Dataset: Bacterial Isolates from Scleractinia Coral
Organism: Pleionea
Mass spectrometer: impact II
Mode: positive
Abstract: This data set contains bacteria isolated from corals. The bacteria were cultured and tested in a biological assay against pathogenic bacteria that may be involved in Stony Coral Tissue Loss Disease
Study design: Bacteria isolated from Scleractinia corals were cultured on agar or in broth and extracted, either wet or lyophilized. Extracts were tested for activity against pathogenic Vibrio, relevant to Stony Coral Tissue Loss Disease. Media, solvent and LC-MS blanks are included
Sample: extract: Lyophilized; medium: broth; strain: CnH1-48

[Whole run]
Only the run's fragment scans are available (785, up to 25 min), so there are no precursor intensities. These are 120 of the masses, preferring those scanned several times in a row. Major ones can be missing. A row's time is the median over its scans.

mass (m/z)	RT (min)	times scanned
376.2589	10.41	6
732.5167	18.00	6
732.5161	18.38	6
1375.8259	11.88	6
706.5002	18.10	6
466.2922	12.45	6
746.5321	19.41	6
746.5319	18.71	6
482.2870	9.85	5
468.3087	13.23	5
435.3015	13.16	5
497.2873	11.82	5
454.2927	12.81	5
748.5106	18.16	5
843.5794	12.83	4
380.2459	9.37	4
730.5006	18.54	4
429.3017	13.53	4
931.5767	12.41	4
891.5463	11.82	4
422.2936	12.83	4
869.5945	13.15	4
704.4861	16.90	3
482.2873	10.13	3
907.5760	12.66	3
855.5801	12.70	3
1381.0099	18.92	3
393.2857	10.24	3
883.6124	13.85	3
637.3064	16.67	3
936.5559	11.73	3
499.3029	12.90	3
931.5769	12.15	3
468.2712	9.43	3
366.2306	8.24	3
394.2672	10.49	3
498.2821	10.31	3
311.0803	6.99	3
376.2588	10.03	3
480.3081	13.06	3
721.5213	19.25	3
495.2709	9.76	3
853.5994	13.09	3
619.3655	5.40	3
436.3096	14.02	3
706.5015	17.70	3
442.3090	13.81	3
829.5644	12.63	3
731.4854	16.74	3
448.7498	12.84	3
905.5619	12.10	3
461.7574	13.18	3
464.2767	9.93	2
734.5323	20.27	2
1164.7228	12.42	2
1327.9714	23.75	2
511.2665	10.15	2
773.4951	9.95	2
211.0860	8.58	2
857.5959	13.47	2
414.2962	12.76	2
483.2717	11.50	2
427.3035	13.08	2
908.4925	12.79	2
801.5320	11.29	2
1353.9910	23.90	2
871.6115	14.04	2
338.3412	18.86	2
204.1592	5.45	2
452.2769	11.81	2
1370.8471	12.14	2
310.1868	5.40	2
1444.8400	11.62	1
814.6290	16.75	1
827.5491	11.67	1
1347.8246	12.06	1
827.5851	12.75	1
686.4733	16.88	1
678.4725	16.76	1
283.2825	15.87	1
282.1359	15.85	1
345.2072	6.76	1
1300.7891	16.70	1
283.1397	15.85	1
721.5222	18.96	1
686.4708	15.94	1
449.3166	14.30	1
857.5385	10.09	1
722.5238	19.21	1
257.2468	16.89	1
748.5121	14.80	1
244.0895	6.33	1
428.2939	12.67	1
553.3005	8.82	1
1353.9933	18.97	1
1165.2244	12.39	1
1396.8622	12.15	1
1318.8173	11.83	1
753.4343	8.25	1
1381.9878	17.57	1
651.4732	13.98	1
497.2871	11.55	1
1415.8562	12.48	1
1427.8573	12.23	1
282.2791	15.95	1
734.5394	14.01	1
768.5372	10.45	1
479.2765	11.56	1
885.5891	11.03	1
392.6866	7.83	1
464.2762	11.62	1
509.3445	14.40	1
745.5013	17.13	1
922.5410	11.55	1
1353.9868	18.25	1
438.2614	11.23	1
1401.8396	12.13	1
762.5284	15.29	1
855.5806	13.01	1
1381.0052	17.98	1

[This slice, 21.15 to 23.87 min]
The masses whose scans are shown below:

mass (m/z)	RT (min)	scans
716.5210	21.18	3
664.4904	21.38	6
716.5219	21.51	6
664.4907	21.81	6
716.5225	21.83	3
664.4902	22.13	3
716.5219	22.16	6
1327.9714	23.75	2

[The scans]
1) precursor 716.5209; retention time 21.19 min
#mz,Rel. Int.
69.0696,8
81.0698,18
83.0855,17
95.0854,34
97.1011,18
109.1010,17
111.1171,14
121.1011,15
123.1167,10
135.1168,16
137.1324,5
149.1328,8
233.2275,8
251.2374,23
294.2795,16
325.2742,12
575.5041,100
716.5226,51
Lipid: PE 34:2 (C39H74NO8P, [M+H]+).
Peak assignments:
69.0696 C5H9+
81.0698 C6H9+
83.0855 C6H11+
95.0854 C7H11+
97.1011 C7H13+
109.1010 C8H13+
111.1171 C8H15+
121.1011 C9H13+
123.1167 C9H15+
135.1168 C10H15+
137.1324 C10H17+
149.1328 C11H17+
575.5041 C37H67O4+ (loss of C2H8NO4P)
716.5226 C39H75NO8P+ (precursor)

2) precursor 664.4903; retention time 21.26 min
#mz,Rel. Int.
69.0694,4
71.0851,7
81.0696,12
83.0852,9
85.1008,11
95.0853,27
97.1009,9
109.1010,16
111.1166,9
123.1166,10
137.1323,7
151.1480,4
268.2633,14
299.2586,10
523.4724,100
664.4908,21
Fragments are those of a phosphatidylethanolamine. Mass fits PE 30:0, C35H70NO8P, as [M+H]+.
Peak assignments:
69.0694 C5H9+
71.0851 C5H11+
81.0696 C6H9+
83.0852 C6H11+
85.1008 C6H13+
95.0853 C7H11+
97.1009 C7H13+
109.1010 C8H13+
111.1166 C8H15+
123.1166 C9H15+
137.1323 C10H17+
151.1480 C11H19+
268.2633 C17H34NO+
523.4724 C33H63O4+ (loss of C2H8NO4P)
664.4908 C35H71NO8P+ (precursor)

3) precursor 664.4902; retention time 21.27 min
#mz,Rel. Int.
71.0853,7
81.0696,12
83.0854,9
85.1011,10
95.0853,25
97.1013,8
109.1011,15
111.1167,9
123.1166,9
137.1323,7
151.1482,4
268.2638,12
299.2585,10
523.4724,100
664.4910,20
Level 3: PE 30:0 | C35H70NO8P | [M+H]+.
Peak assignments:
71.0853 C5H11+
81.0696 C6H9+
83.0854 C6H11+
85.1011 C6H13+
95.0853 C7H11+
97.1013 C7H13+
109.1011 C8H13+
111.1167 C8H15+
123.1166 C9H15+
137.1323 C10H17+
151.1482 C11H19+
268.2638 C17H34NO+
523.4724 C33H63O4+ (loss of C2H8NO4P)
664.4910 C35H71NO8P+ (precursor)

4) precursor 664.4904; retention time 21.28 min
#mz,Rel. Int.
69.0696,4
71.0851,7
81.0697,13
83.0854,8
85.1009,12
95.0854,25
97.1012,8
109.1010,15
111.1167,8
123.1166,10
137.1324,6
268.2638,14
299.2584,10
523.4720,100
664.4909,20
[M+H]+ of PE 30:0, C35H70NO8P (rule-based lipid annotation).
Peak assignments:
69.0696 C5H9+
71.0851 C5H11+
81.0697 C6H9+
83.0854 C6H11+
85.1009 C6H13+
95.0854 C7H11+
97.1012 C7H13+
109.1010 C8H13+
111.1167 C8H15+
123.1166 C9H15+
137.1324 C10H17+
268.2638 C17H34NO+
299.2584 C18H35O3+
523.4720 C33H63O4+ (loss of C2H8NO4P)
664.4909 C35H71NO8P+ (precursor)

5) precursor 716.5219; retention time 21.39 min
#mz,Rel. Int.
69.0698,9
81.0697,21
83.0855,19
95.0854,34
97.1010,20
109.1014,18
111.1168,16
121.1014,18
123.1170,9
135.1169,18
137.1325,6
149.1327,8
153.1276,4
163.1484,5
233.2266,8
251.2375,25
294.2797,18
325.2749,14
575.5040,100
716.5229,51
[M+H]+ of PE 34:2, C39H74NO8P (rule-based lipid annotation). Sum composition; the individual chains are not resolved.
Peak assignments:
69.0698 C5H9+
81.0697 C6H9+
83.0855 C6H11+
95.0854 C7H11+
97.1010 C7H13+
109.1014 C8H13+
111.1168 C8H15+
121.1014 C9H13+
123.1170 C9H15+
135.1169 C10H15+
137.1325 C10H17+
149.1327 C11H17+
153.1276 C10H17O+
163.1484 C12H19+
233.2266 C17H29+
325.2749 C23H35N+•
575.5040 C37H67O4+ (loss of C2H8NO4P)
716.5229 C39H75NO8P+ (precursor)

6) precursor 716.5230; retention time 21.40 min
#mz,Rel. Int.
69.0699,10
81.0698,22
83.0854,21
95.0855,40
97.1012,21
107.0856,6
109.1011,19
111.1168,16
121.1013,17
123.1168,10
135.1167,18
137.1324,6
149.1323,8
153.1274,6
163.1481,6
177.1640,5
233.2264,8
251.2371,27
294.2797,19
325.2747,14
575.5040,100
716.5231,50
phosphatidylethanolamine; PE 34:2; C39H74NO8P; [M+H]+.
Peak assignments:
69.0699 C5H9+
81.0698 C6H9+
83.0854 C6H11+
95.0855 C7H11+
97.1012 C7H13+
107.0856 C8H11+
109.1011 C8H13+
111.1168 C8H15+
121.1013 C9H13+
123.1168 C9H15+
135.1167 C10H15+
137.1324 C10H17+
149.1323 C11H17+
153.1274 C10H17O+
163.1481 C12H19+
177.1640 C13H21+
233.2264 C17H29+
251.2371 C17H31O+
325.2747 C23H35N+•
575.5040 C37H67O4+ (loss of C2H8NO4P)
716.5231 C39H75NO8P+ (precursor)

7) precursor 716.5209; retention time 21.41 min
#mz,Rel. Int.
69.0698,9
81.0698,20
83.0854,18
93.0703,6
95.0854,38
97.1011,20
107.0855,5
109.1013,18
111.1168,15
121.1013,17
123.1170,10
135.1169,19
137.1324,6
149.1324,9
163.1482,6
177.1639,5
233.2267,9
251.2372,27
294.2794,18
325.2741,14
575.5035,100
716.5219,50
Level 3: PE 34:2 | C39H74NO8P | [M+H]+.
Peak assignments:
69.0698 C5H9+
81.0698 C6H9+
83.0854 C6H11+
93.0703 C7H9+
95.0854 C7H11+
97.1011 C7H13+
107.0855 C8H11+
109.1013 C8H13+
111.1168 C8H15+
121.1013 C9H13+
123.1170 C9H15+
135.1169 C10H15+
137.1324 C10H17+
149.1324 C11H17+
163.1482 C12H19+
177.1639 C13H21+
233.2267 C17H29+
251.2372 C17H31O+
294.2794 C19H36NO+
325.2741 C20H37O3+
575.5035 C37H67O4+ (loss of C2H8NO4P)
716.5219 C39H75NO8P+ (precursor)

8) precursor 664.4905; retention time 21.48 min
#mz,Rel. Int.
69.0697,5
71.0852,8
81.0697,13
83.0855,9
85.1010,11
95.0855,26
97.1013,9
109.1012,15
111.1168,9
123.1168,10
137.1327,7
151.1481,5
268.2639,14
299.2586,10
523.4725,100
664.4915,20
PE 30:0, C35H70NO8P, [M+H]+; phosphatidylethanolamine by its class-specific fragments.
Peak assignments:
69.0697 C5H9+
71.0852 C5H11+
81.0697 C6H9+
83.0855 C6H11+
85.1010 C6H13+
95.0855 C7H11+
97.1013 C7H13+
109.1012 C8H13+
111.1168 C8H15+
123.1168 C9H15+
137.1327 C10H17+
151.1481 C11H19+
523.4725 C33H63O4+ (loss of C2H8NO4P)
664.4915 C35H71NO8P+ (precursor)

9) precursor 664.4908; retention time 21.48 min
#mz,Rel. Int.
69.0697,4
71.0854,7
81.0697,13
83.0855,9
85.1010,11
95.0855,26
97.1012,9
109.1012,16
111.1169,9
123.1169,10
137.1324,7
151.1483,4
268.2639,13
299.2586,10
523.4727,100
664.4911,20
[M+H]+ of PE 30:0, C35H70NO8P (rule-based lipid annotation).
Peak assignments:
69.0697 C5H9+
71.0854 C5H11+
81.0697 C6H9+
83.0855 C6H11+
85.1010 C6H13+
95.0855 C7H11+
97.1012 C7H13+
109.1012 C8H13+
111.1169 C8H15+
123.1169 C9H15+
137.1324 C10H17+
151.1483 C11H19+
523.4727 C33H63O4+ (loss of C2H8NO4P)
664.4911 C35H71NO8P+ (precursor)

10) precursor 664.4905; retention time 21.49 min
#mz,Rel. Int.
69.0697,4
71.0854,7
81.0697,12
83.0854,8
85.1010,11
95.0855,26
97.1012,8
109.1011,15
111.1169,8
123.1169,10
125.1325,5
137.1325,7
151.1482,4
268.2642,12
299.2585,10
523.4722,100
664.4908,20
Level 3: PE 30:0 | C35H70NO8P | [M+H]+.
Peak assignments:
69.0697 C5H9+
71.0854 C5H11+
81.0697 C6H9+
83.0854 C6H11+
85.1010 C6H13+
95.0855 C7H11+
97.1012 C7H13+
109.1011 C8H13+
111.1169 C8H15+
123.1169 C9H15+
125.1325 C9H17+
137.1325 C10H17+
151.1482 C11H19+
523.4722 C33H63O4+ (loss of C2H8NO4P)
664.4908 C35H71NO8P+ (precursor)

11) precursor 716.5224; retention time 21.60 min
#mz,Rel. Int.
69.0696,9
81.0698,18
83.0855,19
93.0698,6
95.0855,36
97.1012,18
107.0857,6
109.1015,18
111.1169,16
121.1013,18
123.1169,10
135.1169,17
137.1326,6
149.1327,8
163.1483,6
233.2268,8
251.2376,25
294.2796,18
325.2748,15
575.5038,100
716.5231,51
Fragments are those of a phosphatidylethanolamine. Mass fits PE 34:2, C39H74NO8P, as [M+H]+.
Peak assignments:
69.0696 C5H9+
81.0698 C6H9+
83.0855 C6H11+
93.0698 C7H9+
95.0855 C7H11+
97.1012 C7H13+
107.0857 C8H11+
109.1015 C8H13+
111.1169 C8H15+
121.1013 C9H13+
123.1169 C9H15+
135.1169 C10H15+
137.1326 C10H17+
149.1327 C11H17+
163.1483 C12H19+
325.2748 C23H35N+•
575.5038 C37H67O4+ (loss of C2H8NO4P)
716.5231 C39H75NO8P+ (precursor)

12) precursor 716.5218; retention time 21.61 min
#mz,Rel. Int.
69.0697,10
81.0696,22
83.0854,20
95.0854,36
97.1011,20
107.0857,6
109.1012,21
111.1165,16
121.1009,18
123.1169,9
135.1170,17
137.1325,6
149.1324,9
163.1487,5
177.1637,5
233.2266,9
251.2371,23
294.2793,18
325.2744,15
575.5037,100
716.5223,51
phosphatidylethanolamine; PE 34:2; C39H74NO8P; [M+H]+.
Peak assignments:
69.0697 C5H9+
81.0696 C6H9+
83.0854 C6H11+
95.0854 C7H11+
97.1011 C7H13+
107.0857 C8H11+
109.1012 C8H13+
111.1165 C8H15+
121.1009 C9H13+
123.1169 C9H15+
135.1170 C10H15+
137.1325 C10H17+
149.1324 C11H17+
177.1637 C13H21+
233.2266 C17H29+
251.2371 C17H31O+
294.2793 C19H36NO+
325.2744 C23H35N+•
575.5037 C37H67O4+ (loss of C2H8NO4P)
716.5223 C39H75NO8P+ (precursor)

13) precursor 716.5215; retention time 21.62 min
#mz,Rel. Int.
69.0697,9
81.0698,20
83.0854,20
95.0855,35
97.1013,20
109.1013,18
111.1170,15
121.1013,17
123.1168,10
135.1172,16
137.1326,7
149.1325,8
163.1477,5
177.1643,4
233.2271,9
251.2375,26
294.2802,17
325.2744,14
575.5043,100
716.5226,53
Fragments are those of a phosphatidylethanolamine. Mass fits PE 34:2, C39H74NO8P, as [M+H]+.
Peak assignments:
69.0697 C5H9+
81.0698 C6H9+
83.0854 C6H11+
95.0855 C7H11+
97.1013 C7H13+
109.1013 C8H13+
111.1170 C8H15+
121.1013 C9H13+
123.1168 C9H15+
135.1172 C10H15+
137.1326 C10H17+
149.1325 C11H17+
163.1477 C12H19+
325.2744 C23H35N+•
716.5226 C39H75NO8P+ (precursor)

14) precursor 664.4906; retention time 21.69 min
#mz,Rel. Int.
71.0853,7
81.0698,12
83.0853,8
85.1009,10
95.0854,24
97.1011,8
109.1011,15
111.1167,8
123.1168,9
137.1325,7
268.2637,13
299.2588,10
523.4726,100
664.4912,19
PE 30:0, C35H70NO8P, [M+H]+; phosphatidylethanolamine by its class-specific fragments.
Peak assignments:
71.0853 C5H11+
81.0698 C6H9+
83.0853 C6H11+
85.1009 C6H13+
95.0854 C7H11+
97.1011 C7H13+
109.1011 C8H13+
111.1167 C8H15+
123.1168 C9H15+
137.1325 C10H17+
268.2637 C17H34NO+
523.4726 C33H63O4+ (loss of C2H8NO4P)
664.4912 C35H71NO8P+ (precursor)

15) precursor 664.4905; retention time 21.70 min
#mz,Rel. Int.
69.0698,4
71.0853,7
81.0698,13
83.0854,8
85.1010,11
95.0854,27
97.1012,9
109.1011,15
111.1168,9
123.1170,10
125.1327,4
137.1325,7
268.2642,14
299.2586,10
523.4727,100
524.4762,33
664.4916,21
Level 3: PE 30:0 | C35H70NO8P | [M+H]+.
Peak assignments:
69.0698 C5H9+
71.0853 C5H11+
81.0698 C6H9+
83.0854 C6H11+
85.1010 C6H13+
95.0854 C7H11+
97.1012 C7H13+
109.1011 C8H13+
111.1168 C8H15+
123.1170 C9H15+
125.1327 C9H17+
137.1325 C10H17+
523.4727 C33H63O4+ (loss of C2H8NO4P)
664.4916 C35H71NO8P+ (precursor)

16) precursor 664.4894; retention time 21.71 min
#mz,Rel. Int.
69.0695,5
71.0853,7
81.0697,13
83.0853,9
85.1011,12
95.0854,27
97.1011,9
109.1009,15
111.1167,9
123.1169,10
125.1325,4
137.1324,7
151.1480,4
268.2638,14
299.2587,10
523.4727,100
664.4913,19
[M+H]+ of PE 30:0, C35H70NO8P (rule-based lipid annotation).
Peak assignments:
69.0695 C5H9+
71.0853 C5H11+
81.0697 C6H9+
83.0853 C6H11+
85.1011 C6H13+
95.0854 C7H11+
97.1011 C7H13+
109.1009 C8H13+
111.1167 C8H15+
123.1169 C9H15+
125.1325 C9H17+
137.1324 C10H17+
151.1480 C11H19+
268.2638 C17H34NO+
523.4727 C33H63O4+ (loss of C2H8NO4P)
664.4913 C35H71NO8P+ (precursor)

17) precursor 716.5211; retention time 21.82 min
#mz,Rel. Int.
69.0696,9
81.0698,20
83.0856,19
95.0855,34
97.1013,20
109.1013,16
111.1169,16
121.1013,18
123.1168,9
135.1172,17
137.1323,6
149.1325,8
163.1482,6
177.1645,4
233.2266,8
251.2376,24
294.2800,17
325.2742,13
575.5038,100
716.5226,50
PE 34:2, C39H74NO8P, [M+H]+; phosphatidylethanolamine by its class-specific fragments.
Peak assignments:
69.0696 C5H9+
81.0698 C6H9+
83.0856 C6H11+
95.0855 C7H11+
97.1013 C7H13+
109.1013 C8H13+
111.1169 C8H15+
121.1013 C9H13+
123.1168 C9H15+
135.1172 C10H15+
137.1323 C10H17+
149.1325 C11H17+
163.1482 C12H19+
233.2266 C17H29+
575.5038 C37H67O4+ (loss of C2H8NO4P)
716.5226 C39H75NO8P+ (precursor)

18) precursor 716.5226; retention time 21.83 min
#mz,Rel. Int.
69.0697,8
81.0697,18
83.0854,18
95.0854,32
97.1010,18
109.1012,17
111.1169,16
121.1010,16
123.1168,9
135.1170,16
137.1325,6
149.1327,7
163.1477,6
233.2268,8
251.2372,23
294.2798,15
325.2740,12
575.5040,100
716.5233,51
Fragments are those of a phosphatidylethanolamine. Mass fits PE 34:2, C39H74NO8P, as [M+H]+.
Peak assignments:
69.0697 C5H9+
81.0697 C6H9+
83.0854 C6H11+
95.0854 C7H11+
97.1010 C7H13+
109.1012 C8H13+
111.1169 C8H15+
121.1010 C9H13+
123.1168 C9H15+
135.1170 C10H15+
137.1325 C10H17+
149.1327 C11H17+
163.1477 C12H19+
251.2372 C17H31O+
325.2740 C20H37O3+
575.5040 C37H67O4+ (loss of C2H8NO4P)
716.5233 C39H75NO8P+ (precursor)

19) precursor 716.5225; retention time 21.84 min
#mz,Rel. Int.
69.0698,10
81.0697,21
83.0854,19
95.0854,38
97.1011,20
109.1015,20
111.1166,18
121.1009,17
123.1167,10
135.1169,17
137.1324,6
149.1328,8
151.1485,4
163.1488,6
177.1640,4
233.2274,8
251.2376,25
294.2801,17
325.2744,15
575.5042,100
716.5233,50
Fragments are those of a phosphatidylethanolamine. Mass fits PE 34:2, C39H74NO8P, as [M+H]+. Sum composition; the individual chains are not resolved.
Peak assignments:
69.0698 C5H9+
81.0697 C6H9+
83.0854 C6H11+
95.0854 C7H11+
97.1011 C7H13+
109.1015 C8H13+
111.1166 C8H15+
121.1009 C9H13+
123.1167 C9H15+
135.1169 C10H15+
137.1324 C10H17+
149.1328 C11H17+
151.1485 C11H19+
177.1640 C13H21+
325.2744 C23H35N+•
716.5233 C39H75NO8P+ (precursor)

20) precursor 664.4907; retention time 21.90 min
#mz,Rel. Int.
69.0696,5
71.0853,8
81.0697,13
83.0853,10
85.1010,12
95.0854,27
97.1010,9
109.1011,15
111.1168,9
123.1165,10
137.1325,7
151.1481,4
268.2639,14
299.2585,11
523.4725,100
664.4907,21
Fragments are those of a phosphatidylethanolamine. Mass fits PE 30:0, C35H70NO8P, as [M+H]+.
Peak assignments:
69.0696 C5H9+
71.0853 C5H11+
81.0697 C6H9+
83.0853 C6H11+
85.1010 C6H13+
95.0854 C7H11+
97.1010 C7H13+
109.1011 C8H13+
111.1168 C8H15+
123.1165 C9H15+
137.1325 C10H17+
151.1481 C11H19+
523.4725 C33H63O4+ (loss of C2H8NO4P)
664.4907 C35H71NO8P+ (precursor)

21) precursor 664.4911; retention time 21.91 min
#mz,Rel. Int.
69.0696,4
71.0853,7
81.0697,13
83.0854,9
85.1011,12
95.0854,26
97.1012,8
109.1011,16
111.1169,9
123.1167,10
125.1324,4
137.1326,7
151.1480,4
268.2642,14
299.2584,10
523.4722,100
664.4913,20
Lipid: PE 30:0 (C35H70NO8P, [M+H]+).
Peak assignments:
69.0696 C5H9+
71.0853 C5H11+
81.0697 C6H9+
83.0854 C6H11+
85.1011 C6H13+
95.0854 C7H11+
97.1012 C7H13+
109.1011 C8H13+
111.1169 C8H15+
123.1167 C9H15+
125.1324 C9H17+
137.1326 C10H17+
151.1480 C11H19+
299.2584 C18H35O3+
523.4722 C33H63O4+ (loss of C2H8NO4P)
664.4913 C35H71NO8P+ (precursor)

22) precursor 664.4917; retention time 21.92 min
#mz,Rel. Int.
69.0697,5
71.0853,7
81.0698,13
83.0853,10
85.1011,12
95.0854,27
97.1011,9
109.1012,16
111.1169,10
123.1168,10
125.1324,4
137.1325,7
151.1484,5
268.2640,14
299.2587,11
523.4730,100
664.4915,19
Level 3: PE 30:0 | C35H70NO8P | [M+H]+.
Peak assignments:
69.0697 C5H9+
71.0853 C5H11+
81.0698 C6H9+
83.0853 C6H11+
85.1011 C6H13+
95.0854 C7H11+
97.1011 C7H13+
109.1012 C8H13+
111.1169 C8H15+
123.1168 C9H15+
125.1324 C9H17+
137.1325 C10H17+
151.1484 C11H19+
664.4915 C35H71NO8P+ (precursor)

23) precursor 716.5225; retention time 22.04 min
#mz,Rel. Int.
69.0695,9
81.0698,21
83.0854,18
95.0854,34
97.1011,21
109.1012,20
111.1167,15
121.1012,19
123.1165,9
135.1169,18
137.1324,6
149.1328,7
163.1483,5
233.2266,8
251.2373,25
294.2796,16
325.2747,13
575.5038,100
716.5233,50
PE 34:2, C39H74NO8P, [M+H]+; phosphatidylethanolamine by its class-specific fragments.
Peak assignments:
69.0695 C5H9+
81.0698 C6H9+
83.0854 C6H11+
95.0854 C7H11+
97.1011 C7H13+
109.1012 C8H13+
111.1167 C8H15+
121.1012 C9H13+
123.1165 C9H15+
135.1169 C10H15+
137.1324 C10H17+
149.1328 C11H17+
163.1483 C12H19+
233.2266 C17H29+
325.2747 C23H35N+•
575.5038 C37H67O4+ (loss of C2H8NO4P)
716.5233 C39H75NO8P+ (precursor)

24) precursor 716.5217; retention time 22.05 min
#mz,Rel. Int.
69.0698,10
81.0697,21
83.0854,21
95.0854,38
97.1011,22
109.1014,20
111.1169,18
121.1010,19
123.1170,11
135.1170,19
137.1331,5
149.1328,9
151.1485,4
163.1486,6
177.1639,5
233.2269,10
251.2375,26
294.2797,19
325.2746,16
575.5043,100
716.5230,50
[M+H]+ of PE 34:2, C39H74NO8P (rule-based lipid annotation).
Peak assignments:
69.0698 C5H9+
81.0697 C6H9+
83.0854 C6H11+
95.0854 C7H11+
97.1011 C7H13+
109.1014 C8H13+
111.1169 C8H15+
121.1010 C9H13+
123.1170 C9H15+
135.1170 C10H15+
149.1328 C11H17+
151.1485 C11H19+
163.1486 C12H19+
177.1639 C13H21+
325.2746 C23H35N+•
716.5230 C39H75NO8P+ (precursor)

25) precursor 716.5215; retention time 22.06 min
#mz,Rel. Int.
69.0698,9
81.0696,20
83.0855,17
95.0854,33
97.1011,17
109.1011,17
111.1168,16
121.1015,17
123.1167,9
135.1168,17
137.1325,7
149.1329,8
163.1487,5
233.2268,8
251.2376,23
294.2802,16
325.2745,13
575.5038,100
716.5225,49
PE 34:2, C39H74NO8P, [M+H]+; phosphatidylethanolamine by its class-specific fragments.
Peak assignments:
69.0698 C5H9+
81.0696 C6H9+
83.0855 C6H11+
95.0854 C7H11+
97.1011 C7H13+
109.1011 C8H13+
111.1168 C8H15+
121.1015 C9H13+
123.1167 C9H15+
135.1168 C10H15+
137.1325 C10H17+
149.1329 C11H17+
325.2745 C23H35N+•
575.5038 C37H67O4+ (loss of C2H8NO4P)
716.5225 C39H75NO8P+ (precursor)

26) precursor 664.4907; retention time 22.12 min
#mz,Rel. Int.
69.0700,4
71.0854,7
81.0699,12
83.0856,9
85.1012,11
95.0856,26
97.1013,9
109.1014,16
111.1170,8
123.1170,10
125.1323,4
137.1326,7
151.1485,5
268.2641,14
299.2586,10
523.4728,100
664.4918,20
Fragments are those of a phosphatidylethanolamine. Mass fits PE 30:0, C35H70NO8P, as [M+H]+. Only the total of carbons and double bonds is known.
Peak assignments:
69.0700 C5H9+
71.0854 C5H11+
81.0699 C6H9+
83.0856 C6H11+
85.1012 C6H13+
95.0856 C7H11+
97.1013 C7H13+
109.1014 C8H13+
111.1170 C8H15+
123.1170 C9H15+
125.1323 C9H17+
137.1326 C10H17+
151.1485 C11H19+
664.4918 C35H71NO8P+ (precursor)

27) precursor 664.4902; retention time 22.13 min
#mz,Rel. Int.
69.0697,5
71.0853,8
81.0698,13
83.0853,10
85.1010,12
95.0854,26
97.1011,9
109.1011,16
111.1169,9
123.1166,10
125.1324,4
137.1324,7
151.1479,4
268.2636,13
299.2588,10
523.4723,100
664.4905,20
phosphatidylethanolamine; PE 30:0; C35H70NO8P; [M+H]+.
Peak assignments:
69.0697 C5H9+
71.0853 C5H11+
81.0698 C6H9+
83.0853 C6H11+
85.1010 C6H13+
95.0854 C7H11+
97.1011 C7H13+
109.1011 C8H13+
111.1169 C8H15+
123.1166 C9H15+
125.1324 C9H17+
137.1324 C10H17+
151.1479 C11H19+
268.2636 C17H34NO+
523.4723 C33H63O4+ (loss of C2H8NO4P)
664.4905 C35H71NO8P+ (precursor)

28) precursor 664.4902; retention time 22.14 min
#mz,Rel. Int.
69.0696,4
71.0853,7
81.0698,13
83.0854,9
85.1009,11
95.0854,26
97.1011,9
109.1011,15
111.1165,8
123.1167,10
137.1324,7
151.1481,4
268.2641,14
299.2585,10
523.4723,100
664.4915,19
phosphatidylethanolamine; PE 30:0; C35H70NO8P; [M+H]+.
Peak assignments:
69.0696 C5H9+
71.0853 C5H11+
81.0698 C6H9+
83.0854 C6H11+
85.1009 C6H13+
95.0854 C7H11+
97.1011 C7H13+
109.1011 C8H13+
111.1165 C8H15+
123.1167 C9H15+
137.1324 C10H17+
151.1481 C11H19+
523.4723 C33H63O4+ (loss of C2H8NO4P)
664.4915 C35H71NO8P+ (precursor)

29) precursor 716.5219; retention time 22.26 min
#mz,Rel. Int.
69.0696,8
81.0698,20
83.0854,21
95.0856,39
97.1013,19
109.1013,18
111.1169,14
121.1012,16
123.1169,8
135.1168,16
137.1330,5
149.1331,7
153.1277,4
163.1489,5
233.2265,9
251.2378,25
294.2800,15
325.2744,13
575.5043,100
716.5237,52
PE 34:2, C39H74NO8P, [M+H]+; phosphatidylethanolamine by its class-specific fragments. Sum composition; the individual chains are not resolved.
Peak assignments:
69.0696 C5H9+
81.0698 C6H9+
83.0854 C6H11+
95.0856 C7H11+
97.1013 C7H13+
109.1013 C8H13+
111.1169 C8H15+
121.1012 C9H13+
123.1169 C9H15+
135.1168 C10H15+
137.1330 C10H17+
153.1277 C10H17O+
233.2265 C17H29+
325.2744 C23H35N+•
716.5237 C39H75NO8P+ (precursor)

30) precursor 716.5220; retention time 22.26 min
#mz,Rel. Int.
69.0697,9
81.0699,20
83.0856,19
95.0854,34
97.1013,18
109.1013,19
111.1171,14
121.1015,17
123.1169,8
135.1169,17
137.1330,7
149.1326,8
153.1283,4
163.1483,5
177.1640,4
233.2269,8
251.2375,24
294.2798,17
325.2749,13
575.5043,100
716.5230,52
Fragments are those of a phosphatidylethanolamine. Mass fits PE 34:2, C39H74NO8P, as [M+H]+.
Peak assignments:
69.0697 C5H9+
81.0699 C6H9+
83.0856 C6H11+
95.0854 C7H11+
97.1013 C7H13+
109.1013 C8H13+
111.1171 C8H15+
121.1015 C9H13+
123.1169 C9H15+
135.1169 C10H15+
137.1330 C10H17+
149.1326 C11H17+
163.1483 C12H19+
177.1640 C13H21+
325.2749 C23H35N+•
716.5230 C39H75NO8P+ (precursor)

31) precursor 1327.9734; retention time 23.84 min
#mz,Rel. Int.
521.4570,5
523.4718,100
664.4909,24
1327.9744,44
Ion formula C70H141N2O16P2+; adduct and structure open. This ion alone may not settle the call. Some main peaks are unassigned, so the spectrum may be mixed.

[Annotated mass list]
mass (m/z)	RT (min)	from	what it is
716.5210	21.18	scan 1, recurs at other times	PE 34:2, C39H74NO8P [M+H]+ (perhaps background, or a peak's tail)
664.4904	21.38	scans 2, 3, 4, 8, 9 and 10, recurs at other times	PE 30:0, C35H70NO8P [M+H]+ (perhaps background, or a peak's tail)
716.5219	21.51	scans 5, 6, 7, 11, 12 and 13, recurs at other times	PE 34:2, C39H74NO8P [M+H]+ (perhaps background, or a peak's tail)
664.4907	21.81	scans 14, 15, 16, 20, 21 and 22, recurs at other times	PE 30:0, C35H70NO8P [M+H]+ (perhaps background, or a peak's tail)
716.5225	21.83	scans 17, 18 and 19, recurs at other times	PE 34:2, C39H74NO8P [M+H]+ (perhaps background, or a peak's tail)
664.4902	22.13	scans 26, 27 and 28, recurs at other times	PE 30:0, C35H70NO8P [M+H]+ (perhaps background, or a peak's tail)
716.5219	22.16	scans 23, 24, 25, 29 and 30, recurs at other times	PE 34:2, C39H74NO8P [M+H]+ (perhaps background, or a peak's tail)
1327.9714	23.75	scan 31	probably C70H141N2O16P2+ (the spectrum may be mixed)